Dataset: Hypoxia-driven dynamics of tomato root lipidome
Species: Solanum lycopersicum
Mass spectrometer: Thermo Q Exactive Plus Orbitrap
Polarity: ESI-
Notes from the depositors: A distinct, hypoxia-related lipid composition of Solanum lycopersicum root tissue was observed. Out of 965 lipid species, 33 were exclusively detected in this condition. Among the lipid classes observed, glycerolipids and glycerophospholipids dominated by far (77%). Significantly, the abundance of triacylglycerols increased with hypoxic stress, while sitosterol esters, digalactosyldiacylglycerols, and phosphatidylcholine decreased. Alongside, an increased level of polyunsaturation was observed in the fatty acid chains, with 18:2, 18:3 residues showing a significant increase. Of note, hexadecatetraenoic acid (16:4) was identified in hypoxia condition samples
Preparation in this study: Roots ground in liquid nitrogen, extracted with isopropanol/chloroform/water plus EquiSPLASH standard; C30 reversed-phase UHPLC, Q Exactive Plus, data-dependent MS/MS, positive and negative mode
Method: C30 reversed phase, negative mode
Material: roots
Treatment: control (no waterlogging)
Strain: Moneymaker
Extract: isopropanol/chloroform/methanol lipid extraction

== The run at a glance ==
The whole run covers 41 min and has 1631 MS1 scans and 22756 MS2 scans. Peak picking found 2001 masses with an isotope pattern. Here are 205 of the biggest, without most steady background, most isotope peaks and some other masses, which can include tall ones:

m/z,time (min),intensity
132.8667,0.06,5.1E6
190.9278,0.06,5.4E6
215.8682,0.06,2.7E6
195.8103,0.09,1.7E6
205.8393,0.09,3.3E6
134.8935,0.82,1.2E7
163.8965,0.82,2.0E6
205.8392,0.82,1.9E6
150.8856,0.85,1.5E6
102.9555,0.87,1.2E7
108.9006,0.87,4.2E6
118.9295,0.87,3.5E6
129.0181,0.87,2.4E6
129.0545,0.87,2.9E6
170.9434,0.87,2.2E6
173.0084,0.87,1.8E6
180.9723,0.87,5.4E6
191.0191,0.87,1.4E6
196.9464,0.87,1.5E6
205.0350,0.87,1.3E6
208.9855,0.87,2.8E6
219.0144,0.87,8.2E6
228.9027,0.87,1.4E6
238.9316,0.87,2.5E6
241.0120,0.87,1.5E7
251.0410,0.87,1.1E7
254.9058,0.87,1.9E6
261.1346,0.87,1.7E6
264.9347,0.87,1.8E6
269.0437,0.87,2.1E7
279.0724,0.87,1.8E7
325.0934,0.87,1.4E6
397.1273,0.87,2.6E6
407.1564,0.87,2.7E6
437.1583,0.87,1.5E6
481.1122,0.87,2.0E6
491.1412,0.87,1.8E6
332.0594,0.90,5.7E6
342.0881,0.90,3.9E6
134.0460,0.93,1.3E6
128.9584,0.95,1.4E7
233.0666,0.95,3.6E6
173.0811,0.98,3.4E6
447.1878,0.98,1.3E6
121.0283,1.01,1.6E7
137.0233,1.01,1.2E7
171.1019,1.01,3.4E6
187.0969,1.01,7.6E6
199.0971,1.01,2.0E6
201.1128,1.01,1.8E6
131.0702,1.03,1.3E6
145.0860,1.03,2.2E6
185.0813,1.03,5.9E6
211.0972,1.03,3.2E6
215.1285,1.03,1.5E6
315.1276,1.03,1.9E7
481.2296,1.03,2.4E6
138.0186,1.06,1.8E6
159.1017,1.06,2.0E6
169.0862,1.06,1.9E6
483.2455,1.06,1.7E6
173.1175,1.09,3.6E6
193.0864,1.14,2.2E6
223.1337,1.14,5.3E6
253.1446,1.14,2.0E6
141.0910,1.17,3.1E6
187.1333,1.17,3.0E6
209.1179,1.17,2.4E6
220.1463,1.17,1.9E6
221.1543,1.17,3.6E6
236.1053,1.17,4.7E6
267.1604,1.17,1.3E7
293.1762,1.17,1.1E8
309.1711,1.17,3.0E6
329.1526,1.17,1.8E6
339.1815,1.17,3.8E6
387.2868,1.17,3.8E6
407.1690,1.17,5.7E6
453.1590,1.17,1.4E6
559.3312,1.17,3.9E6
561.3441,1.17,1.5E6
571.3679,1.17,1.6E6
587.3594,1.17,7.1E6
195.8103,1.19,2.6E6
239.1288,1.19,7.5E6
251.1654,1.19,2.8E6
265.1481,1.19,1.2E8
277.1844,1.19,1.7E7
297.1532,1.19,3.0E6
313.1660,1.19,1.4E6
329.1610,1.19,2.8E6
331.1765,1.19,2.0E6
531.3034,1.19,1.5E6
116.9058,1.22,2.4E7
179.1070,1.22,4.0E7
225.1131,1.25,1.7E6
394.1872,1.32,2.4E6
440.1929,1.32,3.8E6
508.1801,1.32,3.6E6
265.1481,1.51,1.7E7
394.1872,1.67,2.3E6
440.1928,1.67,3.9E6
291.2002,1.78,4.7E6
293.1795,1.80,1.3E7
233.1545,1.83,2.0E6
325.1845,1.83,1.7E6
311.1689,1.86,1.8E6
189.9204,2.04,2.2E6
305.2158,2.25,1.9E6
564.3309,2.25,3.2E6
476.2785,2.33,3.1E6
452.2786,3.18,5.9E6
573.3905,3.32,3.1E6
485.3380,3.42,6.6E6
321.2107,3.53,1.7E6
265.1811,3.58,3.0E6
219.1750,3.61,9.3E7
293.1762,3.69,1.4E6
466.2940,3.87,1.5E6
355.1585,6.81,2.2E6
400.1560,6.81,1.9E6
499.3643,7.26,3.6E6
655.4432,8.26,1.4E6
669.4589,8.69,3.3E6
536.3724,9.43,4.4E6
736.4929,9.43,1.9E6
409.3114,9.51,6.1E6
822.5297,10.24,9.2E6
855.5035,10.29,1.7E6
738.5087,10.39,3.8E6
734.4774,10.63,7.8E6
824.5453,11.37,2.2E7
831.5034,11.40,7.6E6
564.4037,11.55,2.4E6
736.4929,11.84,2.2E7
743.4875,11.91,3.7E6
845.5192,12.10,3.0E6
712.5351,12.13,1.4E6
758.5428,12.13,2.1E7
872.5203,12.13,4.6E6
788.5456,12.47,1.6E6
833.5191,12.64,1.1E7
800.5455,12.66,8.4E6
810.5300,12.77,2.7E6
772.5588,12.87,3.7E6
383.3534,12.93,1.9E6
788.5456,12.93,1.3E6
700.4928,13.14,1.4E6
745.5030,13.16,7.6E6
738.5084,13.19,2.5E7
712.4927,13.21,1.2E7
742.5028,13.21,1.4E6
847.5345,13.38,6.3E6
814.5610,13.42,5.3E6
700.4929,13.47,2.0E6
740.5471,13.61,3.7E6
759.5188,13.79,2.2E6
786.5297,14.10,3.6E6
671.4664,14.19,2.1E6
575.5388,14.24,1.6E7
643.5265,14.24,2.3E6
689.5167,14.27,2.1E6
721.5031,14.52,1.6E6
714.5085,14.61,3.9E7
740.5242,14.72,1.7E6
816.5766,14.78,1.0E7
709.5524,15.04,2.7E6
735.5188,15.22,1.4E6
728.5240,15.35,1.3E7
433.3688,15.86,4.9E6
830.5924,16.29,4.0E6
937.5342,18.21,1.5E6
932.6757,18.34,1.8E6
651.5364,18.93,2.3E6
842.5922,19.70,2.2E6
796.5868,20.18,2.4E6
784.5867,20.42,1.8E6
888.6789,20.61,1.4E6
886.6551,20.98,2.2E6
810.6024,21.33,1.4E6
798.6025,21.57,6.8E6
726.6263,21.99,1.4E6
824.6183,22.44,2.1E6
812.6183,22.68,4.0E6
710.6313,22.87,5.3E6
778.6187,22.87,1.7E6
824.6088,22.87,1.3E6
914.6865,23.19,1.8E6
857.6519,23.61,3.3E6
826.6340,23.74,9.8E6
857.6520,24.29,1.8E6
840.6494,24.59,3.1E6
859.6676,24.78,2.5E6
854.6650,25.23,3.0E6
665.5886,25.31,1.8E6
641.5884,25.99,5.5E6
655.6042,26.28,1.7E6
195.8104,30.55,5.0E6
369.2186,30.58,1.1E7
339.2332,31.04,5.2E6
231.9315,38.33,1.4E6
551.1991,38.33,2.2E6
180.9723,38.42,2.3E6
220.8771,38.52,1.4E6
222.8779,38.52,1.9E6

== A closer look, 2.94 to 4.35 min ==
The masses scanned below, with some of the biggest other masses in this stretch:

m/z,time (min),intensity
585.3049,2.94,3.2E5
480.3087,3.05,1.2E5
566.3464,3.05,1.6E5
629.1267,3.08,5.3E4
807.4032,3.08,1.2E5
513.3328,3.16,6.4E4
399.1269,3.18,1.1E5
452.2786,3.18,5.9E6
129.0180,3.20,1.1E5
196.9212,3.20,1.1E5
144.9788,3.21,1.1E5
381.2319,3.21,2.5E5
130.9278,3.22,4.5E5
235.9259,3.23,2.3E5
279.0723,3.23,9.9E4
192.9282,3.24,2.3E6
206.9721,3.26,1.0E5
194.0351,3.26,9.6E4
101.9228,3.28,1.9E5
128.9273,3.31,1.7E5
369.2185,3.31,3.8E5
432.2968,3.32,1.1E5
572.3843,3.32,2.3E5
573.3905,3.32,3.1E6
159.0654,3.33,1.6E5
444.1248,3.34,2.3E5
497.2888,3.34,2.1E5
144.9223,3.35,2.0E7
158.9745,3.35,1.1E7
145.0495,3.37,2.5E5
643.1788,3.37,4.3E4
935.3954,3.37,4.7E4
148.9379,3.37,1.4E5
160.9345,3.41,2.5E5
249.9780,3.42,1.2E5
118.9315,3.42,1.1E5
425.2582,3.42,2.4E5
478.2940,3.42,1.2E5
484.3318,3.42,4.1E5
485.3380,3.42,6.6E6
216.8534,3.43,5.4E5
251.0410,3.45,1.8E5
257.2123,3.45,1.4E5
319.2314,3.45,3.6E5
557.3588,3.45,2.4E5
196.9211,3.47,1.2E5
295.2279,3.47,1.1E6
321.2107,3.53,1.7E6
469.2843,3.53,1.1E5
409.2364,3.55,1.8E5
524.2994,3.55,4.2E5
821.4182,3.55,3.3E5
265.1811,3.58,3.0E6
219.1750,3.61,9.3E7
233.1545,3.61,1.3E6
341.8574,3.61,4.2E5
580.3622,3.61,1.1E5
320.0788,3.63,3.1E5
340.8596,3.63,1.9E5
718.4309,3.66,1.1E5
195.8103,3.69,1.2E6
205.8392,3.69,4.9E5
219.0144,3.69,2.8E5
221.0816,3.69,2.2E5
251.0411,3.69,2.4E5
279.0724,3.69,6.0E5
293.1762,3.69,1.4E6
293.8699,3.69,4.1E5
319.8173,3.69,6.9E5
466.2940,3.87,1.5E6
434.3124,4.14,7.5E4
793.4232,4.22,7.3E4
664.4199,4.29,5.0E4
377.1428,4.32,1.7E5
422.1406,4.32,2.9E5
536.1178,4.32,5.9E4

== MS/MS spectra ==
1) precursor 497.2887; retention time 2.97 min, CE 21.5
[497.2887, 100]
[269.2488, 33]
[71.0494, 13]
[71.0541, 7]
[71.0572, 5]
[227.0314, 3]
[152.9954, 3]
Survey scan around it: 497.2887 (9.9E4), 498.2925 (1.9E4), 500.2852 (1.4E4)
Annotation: Assigned ions: 269.2488 C17H33O2-, 152.9954 C3H6O5P-, 71.0494 C4H7O-. Fragments are those of a lysophosphatidylglycerol. Mass fits LPG 17:0, C23H47O9P, as [M-H]-. The spectrum gives chain length, not branching or attachment site.

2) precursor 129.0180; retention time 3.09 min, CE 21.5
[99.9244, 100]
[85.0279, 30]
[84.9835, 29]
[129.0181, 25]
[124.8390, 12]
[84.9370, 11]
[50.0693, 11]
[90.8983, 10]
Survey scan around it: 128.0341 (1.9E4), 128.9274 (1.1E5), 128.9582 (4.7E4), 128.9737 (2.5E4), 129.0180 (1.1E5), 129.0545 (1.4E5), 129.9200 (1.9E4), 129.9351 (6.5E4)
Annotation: Reads as inorganic or metal-containing ion. Estimated probability 0.80. The spectrum may be mixed.

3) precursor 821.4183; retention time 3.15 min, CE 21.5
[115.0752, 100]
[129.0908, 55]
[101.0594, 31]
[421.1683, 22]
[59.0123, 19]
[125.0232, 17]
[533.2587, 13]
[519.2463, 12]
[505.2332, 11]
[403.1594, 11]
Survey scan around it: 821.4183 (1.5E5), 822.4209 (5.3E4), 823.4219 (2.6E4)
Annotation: Tentative composition C39H65O18-.

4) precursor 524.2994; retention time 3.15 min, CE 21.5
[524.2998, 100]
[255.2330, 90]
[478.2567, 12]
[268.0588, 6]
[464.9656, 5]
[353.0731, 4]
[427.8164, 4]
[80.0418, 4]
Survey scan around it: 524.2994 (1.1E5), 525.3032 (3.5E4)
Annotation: The ion is C24H47NO9P-. Estimated probability 0.95. Class: Glycerophospholipids.

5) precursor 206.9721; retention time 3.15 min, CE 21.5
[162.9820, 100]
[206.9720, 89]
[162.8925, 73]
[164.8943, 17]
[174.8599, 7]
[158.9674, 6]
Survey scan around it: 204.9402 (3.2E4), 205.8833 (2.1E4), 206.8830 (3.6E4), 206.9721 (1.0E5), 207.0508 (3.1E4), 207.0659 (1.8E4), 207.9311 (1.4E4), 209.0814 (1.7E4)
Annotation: Reads as inorganic or metal-containing ion. Estimated probability 0.80.

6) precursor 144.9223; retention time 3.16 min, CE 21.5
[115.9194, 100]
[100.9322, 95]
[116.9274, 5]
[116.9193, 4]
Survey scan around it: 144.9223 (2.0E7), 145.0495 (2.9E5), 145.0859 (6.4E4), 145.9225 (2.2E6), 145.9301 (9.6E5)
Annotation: Reads as inorganic or metal-containing ion. Estimated probability 0.80.

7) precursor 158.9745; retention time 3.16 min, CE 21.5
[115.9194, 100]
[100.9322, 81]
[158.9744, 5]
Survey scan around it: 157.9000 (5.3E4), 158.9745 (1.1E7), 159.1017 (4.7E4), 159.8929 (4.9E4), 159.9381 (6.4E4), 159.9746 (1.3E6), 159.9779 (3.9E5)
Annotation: Reads as inorganic or metal-containing ion. Estimated probability 0.80.

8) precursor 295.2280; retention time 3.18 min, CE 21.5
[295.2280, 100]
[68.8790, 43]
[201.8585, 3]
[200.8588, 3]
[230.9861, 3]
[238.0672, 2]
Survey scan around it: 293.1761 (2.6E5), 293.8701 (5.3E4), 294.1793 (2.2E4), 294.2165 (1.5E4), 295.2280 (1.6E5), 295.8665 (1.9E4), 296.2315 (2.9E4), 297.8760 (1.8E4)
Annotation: Tentative composition C18H31O3-.

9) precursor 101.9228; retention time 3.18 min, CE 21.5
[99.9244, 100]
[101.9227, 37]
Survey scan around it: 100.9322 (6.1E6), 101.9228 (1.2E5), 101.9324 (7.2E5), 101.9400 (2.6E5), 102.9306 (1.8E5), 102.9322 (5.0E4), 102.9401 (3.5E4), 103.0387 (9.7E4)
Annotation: Reads as inorganic or metal-containing ion. This scan alone may not settle the call. Estimated probability 0.78. The spectrum may be mixed.

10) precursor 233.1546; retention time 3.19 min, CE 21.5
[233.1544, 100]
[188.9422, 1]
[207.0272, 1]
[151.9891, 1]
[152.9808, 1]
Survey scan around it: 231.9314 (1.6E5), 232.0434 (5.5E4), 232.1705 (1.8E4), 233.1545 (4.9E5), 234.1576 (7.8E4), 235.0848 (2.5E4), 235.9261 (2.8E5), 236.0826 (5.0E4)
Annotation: Tentative composition C15H21O2-. Another ion of the same compound would help confirm this.

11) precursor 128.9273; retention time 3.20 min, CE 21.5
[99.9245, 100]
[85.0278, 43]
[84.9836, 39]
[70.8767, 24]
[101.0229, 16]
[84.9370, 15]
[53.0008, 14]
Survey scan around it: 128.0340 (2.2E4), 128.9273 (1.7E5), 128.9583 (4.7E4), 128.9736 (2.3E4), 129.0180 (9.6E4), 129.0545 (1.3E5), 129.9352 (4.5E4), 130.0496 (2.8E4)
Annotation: Reads as inorganic or metal-containing ion. Estimated probability 0.80. The spectrum may be mixed.

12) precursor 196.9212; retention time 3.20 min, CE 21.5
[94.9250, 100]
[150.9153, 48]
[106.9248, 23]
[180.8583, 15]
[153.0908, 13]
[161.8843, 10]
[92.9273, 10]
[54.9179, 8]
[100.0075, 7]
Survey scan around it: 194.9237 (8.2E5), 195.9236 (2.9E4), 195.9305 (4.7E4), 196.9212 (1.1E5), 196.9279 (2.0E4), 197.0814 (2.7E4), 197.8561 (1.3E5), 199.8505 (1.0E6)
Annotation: Reads as inorganic or metal-containing ion. This scan alone may not settle the call. Estimated probability 0.78.

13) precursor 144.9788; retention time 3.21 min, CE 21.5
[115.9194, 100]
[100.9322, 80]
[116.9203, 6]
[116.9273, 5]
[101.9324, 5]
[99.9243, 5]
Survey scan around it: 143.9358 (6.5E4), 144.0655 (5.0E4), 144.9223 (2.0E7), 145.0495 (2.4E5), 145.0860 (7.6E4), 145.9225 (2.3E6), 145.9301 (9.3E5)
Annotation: Reads as inorganic or metal-containing ion. Estimated probability 0.80. The spectrum may be mixed.

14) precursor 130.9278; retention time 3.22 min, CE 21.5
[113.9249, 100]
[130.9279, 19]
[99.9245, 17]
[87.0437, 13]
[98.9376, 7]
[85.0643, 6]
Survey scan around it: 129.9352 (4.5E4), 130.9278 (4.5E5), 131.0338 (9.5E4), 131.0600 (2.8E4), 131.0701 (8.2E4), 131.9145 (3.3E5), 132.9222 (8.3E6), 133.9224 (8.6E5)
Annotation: Reads as inorganic or metal-containing ion. Estimated probability 0.80.

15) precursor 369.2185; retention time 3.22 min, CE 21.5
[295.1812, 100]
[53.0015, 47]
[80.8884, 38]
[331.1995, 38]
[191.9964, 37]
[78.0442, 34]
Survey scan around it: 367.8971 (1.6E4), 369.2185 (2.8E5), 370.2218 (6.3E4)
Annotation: Tentative composition C22H29N2O3-. This scan alone may not settle the call.

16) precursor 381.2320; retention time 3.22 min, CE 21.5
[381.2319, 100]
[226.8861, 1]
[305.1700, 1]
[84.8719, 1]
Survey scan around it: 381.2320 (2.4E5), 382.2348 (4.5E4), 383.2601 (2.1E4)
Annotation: Tentative composition C18H37O6S-. Another ion of the same compound would help confirm this.

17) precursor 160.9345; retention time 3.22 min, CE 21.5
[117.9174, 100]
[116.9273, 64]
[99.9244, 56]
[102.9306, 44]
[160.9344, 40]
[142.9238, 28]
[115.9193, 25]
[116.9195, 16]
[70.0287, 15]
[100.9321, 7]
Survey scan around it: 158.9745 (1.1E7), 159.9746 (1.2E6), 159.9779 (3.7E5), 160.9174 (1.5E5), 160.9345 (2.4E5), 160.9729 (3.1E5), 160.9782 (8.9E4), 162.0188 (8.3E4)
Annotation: Reads as inorganic or metal-containing ion. Estimated probability 0.80. The spectrum may be mixed.

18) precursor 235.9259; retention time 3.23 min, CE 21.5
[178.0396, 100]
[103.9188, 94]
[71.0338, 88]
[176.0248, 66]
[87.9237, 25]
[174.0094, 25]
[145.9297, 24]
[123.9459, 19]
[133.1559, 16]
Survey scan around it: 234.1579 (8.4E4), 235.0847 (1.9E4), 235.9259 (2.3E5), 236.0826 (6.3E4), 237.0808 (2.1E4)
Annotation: Reads as inorganic or metal-containing ion. This scan alone may not settle the call. Estimated probability 0.78.

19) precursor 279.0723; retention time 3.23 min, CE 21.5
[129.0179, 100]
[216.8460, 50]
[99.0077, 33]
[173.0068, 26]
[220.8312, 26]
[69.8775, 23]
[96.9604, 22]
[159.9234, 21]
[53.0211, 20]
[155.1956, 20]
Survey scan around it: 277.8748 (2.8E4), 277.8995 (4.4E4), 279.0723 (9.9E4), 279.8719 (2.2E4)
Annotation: Precursor loses C6H12O6 to 99.0077. Tentative composition C10H15O9-. This scan alone may not settle the call. Some main peaks are unassigned, so the spectrum may be mixed.

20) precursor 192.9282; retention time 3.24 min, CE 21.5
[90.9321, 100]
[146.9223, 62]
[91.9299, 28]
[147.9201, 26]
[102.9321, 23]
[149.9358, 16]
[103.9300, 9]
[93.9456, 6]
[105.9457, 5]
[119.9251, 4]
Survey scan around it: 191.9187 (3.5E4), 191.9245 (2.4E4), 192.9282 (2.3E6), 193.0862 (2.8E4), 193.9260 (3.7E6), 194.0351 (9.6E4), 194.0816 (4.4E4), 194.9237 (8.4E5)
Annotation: Reads as inorganic or metal-containing ion. Estimated probability 0.80.

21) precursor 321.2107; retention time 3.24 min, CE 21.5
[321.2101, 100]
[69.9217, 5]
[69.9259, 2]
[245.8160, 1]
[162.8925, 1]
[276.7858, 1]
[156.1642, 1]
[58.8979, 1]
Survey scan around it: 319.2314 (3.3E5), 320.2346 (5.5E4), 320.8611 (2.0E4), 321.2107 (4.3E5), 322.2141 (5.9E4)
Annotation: Tentative composition C16H33O4S-. This scan alone may not settle the call.

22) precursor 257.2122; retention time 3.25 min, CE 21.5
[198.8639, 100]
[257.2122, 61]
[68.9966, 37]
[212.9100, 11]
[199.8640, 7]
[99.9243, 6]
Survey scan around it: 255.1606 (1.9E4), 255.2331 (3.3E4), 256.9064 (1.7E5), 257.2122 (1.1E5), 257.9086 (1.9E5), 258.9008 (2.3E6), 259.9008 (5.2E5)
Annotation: Reads as inorganic or metal-containing ion. Estimated probability 0.80. The spectrum may be mixed.

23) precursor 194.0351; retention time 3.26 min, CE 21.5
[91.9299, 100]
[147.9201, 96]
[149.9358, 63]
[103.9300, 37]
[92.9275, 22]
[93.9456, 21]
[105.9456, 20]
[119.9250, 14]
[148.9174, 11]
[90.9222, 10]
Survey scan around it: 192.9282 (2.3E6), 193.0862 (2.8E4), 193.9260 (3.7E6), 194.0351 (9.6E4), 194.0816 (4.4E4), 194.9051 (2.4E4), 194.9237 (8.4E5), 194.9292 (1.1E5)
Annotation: Reads as inorganic or metal-containing ion. Estimated probability 0.80. The spectrum may be mixed.

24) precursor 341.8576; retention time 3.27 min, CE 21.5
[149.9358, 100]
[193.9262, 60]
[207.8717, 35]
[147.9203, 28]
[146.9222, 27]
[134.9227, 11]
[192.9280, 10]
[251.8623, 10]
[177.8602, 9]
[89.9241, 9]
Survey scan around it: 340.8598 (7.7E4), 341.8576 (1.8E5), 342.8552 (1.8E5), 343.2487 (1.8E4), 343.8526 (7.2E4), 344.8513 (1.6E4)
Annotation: Reads as inorganic or metal-containing ion. Estimated probability 0.80.

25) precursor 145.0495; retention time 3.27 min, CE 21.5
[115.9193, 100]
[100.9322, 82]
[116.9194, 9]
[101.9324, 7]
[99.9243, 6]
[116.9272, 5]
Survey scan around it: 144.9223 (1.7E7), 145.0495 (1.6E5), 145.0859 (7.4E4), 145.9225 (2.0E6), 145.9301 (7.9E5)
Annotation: Reads as inorganic or metal-containing ion. Estimated probability 0.80. The spectrum may be mixed.

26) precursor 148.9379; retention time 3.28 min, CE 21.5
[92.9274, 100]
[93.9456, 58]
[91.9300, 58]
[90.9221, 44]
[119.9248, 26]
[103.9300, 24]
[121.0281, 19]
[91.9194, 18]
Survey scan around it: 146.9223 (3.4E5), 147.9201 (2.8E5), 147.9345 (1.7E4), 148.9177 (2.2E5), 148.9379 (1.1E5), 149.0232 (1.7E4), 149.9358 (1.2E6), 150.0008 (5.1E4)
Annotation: Reads as inorganic or metal-containing ion. Estimated probability 0.80. The spectrum may be mixed.

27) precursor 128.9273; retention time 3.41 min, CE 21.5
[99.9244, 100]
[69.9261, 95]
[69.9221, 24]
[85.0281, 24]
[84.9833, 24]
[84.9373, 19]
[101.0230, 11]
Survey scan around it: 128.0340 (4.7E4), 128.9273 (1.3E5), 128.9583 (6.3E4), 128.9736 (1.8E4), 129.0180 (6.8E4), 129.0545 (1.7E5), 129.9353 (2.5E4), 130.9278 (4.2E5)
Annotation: Reads as inorganic or metal-containing ion. Estimated probability 0.80. The spectrum may be mixed.

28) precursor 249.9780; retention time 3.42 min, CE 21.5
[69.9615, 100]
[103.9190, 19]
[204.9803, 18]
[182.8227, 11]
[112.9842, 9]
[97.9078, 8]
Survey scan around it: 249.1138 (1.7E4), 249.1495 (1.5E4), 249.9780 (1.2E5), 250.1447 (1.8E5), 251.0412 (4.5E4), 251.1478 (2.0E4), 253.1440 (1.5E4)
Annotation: Reads as inorganic or metal-containing ion. Estimated probability 0.65. The spectrum may be mixed.

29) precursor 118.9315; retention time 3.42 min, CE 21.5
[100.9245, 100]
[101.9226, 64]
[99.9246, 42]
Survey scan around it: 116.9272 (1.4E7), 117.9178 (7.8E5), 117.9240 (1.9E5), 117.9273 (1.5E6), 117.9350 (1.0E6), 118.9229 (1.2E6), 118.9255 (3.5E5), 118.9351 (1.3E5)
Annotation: Reads as inorganic or metal-containing ion. Estimated probability 0.80. The spectrum may be mixed.

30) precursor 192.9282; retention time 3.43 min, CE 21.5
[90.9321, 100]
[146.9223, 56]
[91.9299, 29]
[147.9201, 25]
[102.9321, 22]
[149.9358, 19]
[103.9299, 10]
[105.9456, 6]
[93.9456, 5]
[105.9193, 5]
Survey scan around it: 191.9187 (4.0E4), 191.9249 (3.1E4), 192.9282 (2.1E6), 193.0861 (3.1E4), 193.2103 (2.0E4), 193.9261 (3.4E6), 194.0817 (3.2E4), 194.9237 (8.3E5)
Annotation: Reads as inorganic or metal-containing ion. Estimated probability 0.80.

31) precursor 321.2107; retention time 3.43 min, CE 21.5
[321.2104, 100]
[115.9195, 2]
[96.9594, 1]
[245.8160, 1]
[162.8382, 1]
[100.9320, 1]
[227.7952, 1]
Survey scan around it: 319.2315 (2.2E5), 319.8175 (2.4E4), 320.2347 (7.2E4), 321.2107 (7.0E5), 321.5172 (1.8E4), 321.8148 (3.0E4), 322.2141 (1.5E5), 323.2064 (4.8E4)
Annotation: Tentative composition C16H33O4S-. This scan alone may not settle the call.

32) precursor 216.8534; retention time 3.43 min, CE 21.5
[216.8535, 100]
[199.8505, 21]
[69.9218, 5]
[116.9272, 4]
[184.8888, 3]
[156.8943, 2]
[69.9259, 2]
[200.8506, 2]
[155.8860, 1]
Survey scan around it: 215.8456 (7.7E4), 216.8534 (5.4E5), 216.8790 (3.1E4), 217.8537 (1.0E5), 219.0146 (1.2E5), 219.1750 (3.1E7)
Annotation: Reads as inorganic or metal-containing ion. Estimated probability 0.80.

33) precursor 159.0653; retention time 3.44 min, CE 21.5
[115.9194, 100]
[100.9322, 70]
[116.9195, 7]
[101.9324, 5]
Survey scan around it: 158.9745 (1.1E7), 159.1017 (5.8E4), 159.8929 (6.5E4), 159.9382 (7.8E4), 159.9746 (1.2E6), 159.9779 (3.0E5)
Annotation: Reads as inorganic or metal-containing ion. Estimated probability 0.80. The spectrum may be mixed.

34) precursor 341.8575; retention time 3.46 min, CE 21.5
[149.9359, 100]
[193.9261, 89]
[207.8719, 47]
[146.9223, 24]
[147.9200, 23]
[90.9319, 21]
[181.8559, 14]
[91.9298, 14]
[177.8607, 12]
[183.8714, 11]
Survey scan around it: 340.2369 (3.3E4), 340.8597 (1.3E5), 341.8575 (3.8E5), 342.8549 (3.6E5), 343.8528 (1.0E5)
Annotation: Reads as inorganic or metal-containing ion. Estimated probability 0.80.

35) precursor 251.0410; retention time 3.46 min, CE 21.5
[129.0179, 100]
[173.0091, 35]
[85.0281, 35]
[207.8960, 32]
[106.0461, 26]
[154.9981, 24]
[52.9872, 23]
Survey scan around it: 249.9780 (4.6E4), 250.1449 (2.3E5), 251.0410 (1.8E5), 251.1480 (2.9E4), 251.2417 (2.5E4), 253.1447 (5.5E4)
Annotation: Tentative composition C8H11O9-.

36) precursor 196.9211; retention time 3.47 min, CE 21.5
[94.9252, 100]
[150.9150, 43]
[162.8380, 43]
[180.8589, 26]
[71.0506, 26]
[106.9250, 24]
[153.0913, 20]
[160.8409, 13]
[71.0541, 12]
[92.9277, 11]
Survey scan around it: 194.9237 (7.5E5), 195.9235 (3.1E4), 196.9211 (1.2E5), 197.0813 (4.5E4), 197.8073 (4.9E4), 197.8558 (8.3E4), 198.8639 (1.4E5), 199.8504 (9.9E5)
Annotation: Reads as inorganic or metal-containing ion. Estimated probability 0.80.

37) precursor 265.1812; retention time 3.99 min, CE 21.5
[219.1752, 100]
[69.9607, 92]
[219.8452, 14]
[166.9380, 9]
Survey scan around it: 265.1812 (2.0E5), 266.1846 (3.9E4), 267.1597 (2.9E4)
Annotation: Precursor loses CH2O2 to 219.1752. The ion is C16H25O3-.

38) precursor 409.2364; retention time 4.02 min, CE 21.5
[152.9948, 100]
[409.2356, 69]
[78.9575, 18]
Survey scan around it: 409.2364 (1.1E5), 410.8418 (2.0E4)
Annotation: The ion is C19H38O7P-.

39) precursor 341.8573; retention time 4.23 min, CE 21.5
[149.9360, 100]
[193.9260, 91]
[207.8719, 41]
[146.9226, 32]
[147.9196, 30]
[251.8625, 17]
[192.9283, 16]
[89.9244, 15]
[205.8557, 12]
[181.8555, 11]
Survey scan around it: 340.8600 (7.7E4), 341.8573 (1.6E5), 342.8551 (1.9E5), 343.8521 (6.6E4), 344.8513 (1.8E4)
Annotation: Reads as inorganic or metal-containing ion. Estimated probability 0.80.

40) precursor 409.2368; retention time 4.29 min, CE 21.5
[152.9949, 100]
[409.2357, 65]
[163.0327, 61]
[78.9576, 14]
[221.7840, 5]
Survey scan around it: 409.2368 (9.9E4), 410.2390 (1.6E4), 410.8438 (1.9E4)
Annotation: A weak lead: LPA 16:0, C19H39O7P, [M-H]-. This scan alone may not settle the call. Estimated probability 0.61.

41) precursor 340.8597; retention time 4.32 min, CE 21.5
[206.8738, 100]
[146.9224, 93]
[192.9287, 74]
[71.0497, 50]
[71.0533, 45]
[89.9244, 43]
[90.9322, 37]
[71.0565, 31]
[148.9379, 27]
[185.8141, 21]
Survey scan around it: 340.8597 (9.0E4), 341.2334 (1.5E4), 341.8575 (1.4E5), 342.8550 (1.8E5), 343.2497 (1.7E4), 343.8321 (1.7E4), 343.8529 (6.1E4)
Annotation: Reads as inorganic or metal-containing ion. Estimated probability 0.80.

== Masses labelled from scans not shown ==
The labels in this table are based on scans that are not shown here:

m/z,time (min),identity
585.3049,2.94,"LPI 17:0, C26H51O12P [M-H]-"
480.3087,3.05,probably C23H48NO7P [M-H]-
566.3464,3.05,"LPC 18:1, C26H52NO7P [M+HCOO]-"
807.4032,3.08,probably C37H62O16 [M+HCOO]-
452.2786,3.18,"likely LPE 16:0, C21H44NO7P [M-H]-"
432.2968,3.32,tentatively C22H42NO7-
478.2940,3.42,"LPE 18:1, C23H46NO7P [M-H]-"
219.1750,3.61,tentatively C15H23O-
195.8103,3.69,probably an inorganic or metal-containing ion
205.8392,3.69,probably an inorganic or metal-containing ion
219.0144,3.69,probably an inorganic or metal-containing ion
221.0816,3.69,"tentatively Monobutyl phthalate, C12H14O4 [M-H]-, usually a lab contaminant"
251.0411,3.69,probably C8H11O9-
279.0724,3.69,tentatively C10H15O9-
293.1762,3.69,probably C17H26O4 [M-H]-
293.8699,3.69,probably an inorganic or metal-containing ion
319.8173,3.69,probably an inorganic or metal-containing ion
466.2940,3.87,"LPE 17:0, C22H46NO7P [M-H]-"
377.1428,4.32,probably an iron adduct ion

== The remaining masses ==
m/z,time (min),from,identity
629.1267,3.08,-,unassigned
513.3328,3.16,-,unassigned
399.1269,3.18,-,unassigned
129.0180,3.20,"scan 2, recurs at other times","probably an inorganic or metal-containing ion (perhaps background, or a peak's tail)"
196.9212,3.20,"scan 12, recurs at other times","probably an inorganic or metal-containing ion (perhaps background, or a peak's tail)"
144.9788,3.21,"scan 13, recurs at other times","probably an inorganic or metal-containing ion (perhaps background, or a peak's tail)"
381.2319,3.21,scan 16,tentatively C18H37O6S-
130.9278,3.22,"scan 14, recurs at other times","probably an inorganic or metal-containing ion (perhaps background, or a peak's tail)"
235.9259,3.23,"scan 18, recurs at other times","probably an inorganic or metal-containing ion (perhaps background, or a peak's tail)"
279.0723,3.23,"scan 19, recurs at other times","tentatively C10H15O9- (the spectrum may be mixed) (perhaps background, or a peak's tail)"
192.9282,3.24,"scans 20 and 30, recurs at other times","probably an inorganic or metal-containing ion (perhaps background, or a peak's tail)"
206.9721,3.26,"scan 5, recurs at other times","probably an inorganic or metal-containing ion (perhaps background, or a peak's tail)"
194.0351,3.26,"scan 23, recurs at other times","probably an inorganic or metal-containing ion (perhaps background, or a peak's tail)"
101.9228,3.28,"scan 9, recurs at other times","probably an inorganic or metal-containing ion (perhaps background, or a peak's tail)"
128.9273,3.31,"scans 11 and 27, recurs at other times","probably an inorganic or metal-containing ion (perhaps background, or a peak's tail)"
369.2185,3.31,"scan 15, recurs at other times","tentatively C22H29N2O3- (perhaps background, or a peak's tail)"
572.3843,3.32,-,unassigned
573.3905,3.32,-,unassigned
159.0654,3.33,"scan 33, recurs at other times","probably an inorganic or metal-containing ion (perhaps background, or a peak's tail)"
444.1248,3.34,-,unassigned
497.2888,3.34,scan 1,"LPG 17:0, C23H47O9P [M-H]-"
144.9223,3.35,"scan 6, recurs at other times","probably an inorganic or metal-containing ion (perhaps background, or a peak's tail)"
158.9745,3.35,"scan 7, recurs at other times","probably an inorganic or metal-containing ion (perhaps background, or a peak's tail)"
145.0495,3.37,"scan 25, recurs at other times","probably an inorganic or metal-containing ion (perhaps background, or a peak's tail)"
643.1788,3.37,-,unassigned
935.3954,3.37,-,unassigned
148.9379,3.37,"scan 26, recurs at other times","probably an inorganic or metal-containing ion (perhaps background, or a peak's tail)"
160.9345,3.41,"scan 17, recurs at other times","probably an inorganic or metal-containing ion (perhaps background, or a peak's tail)"
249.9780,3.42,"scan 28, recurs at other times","probably an inorganic or metal-containing ion (perhaps background, or a peak's tail)"
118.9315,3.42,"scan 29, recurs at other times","probably an inorganic or metal-containing ion (perhaps background, or a peak's tail)"
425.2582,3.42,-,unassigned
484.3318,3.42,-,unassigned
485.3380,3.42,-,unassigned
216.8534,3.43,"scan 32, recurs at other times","probably an inorganic or metal-containing ion (perhaps background, or a peak's tail)"
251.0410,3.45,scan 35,tentatively C8H11O9-
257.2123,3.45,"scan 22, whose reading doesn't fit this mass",unassigned
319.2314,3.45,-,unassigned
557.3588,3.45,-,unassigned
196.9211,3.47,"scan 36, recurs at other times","probably an inorganic or metal-containing ion (perhaps background, or a peak's tail)"
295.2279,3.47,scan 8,tentatively C18H31O3-
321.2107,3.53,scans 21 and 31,tentatively C16H33O4S-
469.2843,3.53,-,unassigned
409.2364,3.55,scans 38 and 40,"tentatively LPA 16:0, C19H39O7P [M-H]-"
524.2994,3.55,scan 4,C24H47NO9P-
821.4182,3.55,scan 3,tentatively C39H65O18-
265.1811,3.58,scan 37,probably C16H25O3-
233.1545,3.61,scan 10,tentatively C15H21O2-
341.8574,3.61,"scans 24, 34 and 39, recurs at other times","probably an inorganic or metal-containing ion (perhaps background, or a peak's tail)"
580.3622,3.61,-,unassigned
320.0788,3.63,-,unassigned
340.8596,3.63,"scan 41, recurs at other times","probably an inorganic or metal-containing ion (perhaps background, or a peak's tail)"
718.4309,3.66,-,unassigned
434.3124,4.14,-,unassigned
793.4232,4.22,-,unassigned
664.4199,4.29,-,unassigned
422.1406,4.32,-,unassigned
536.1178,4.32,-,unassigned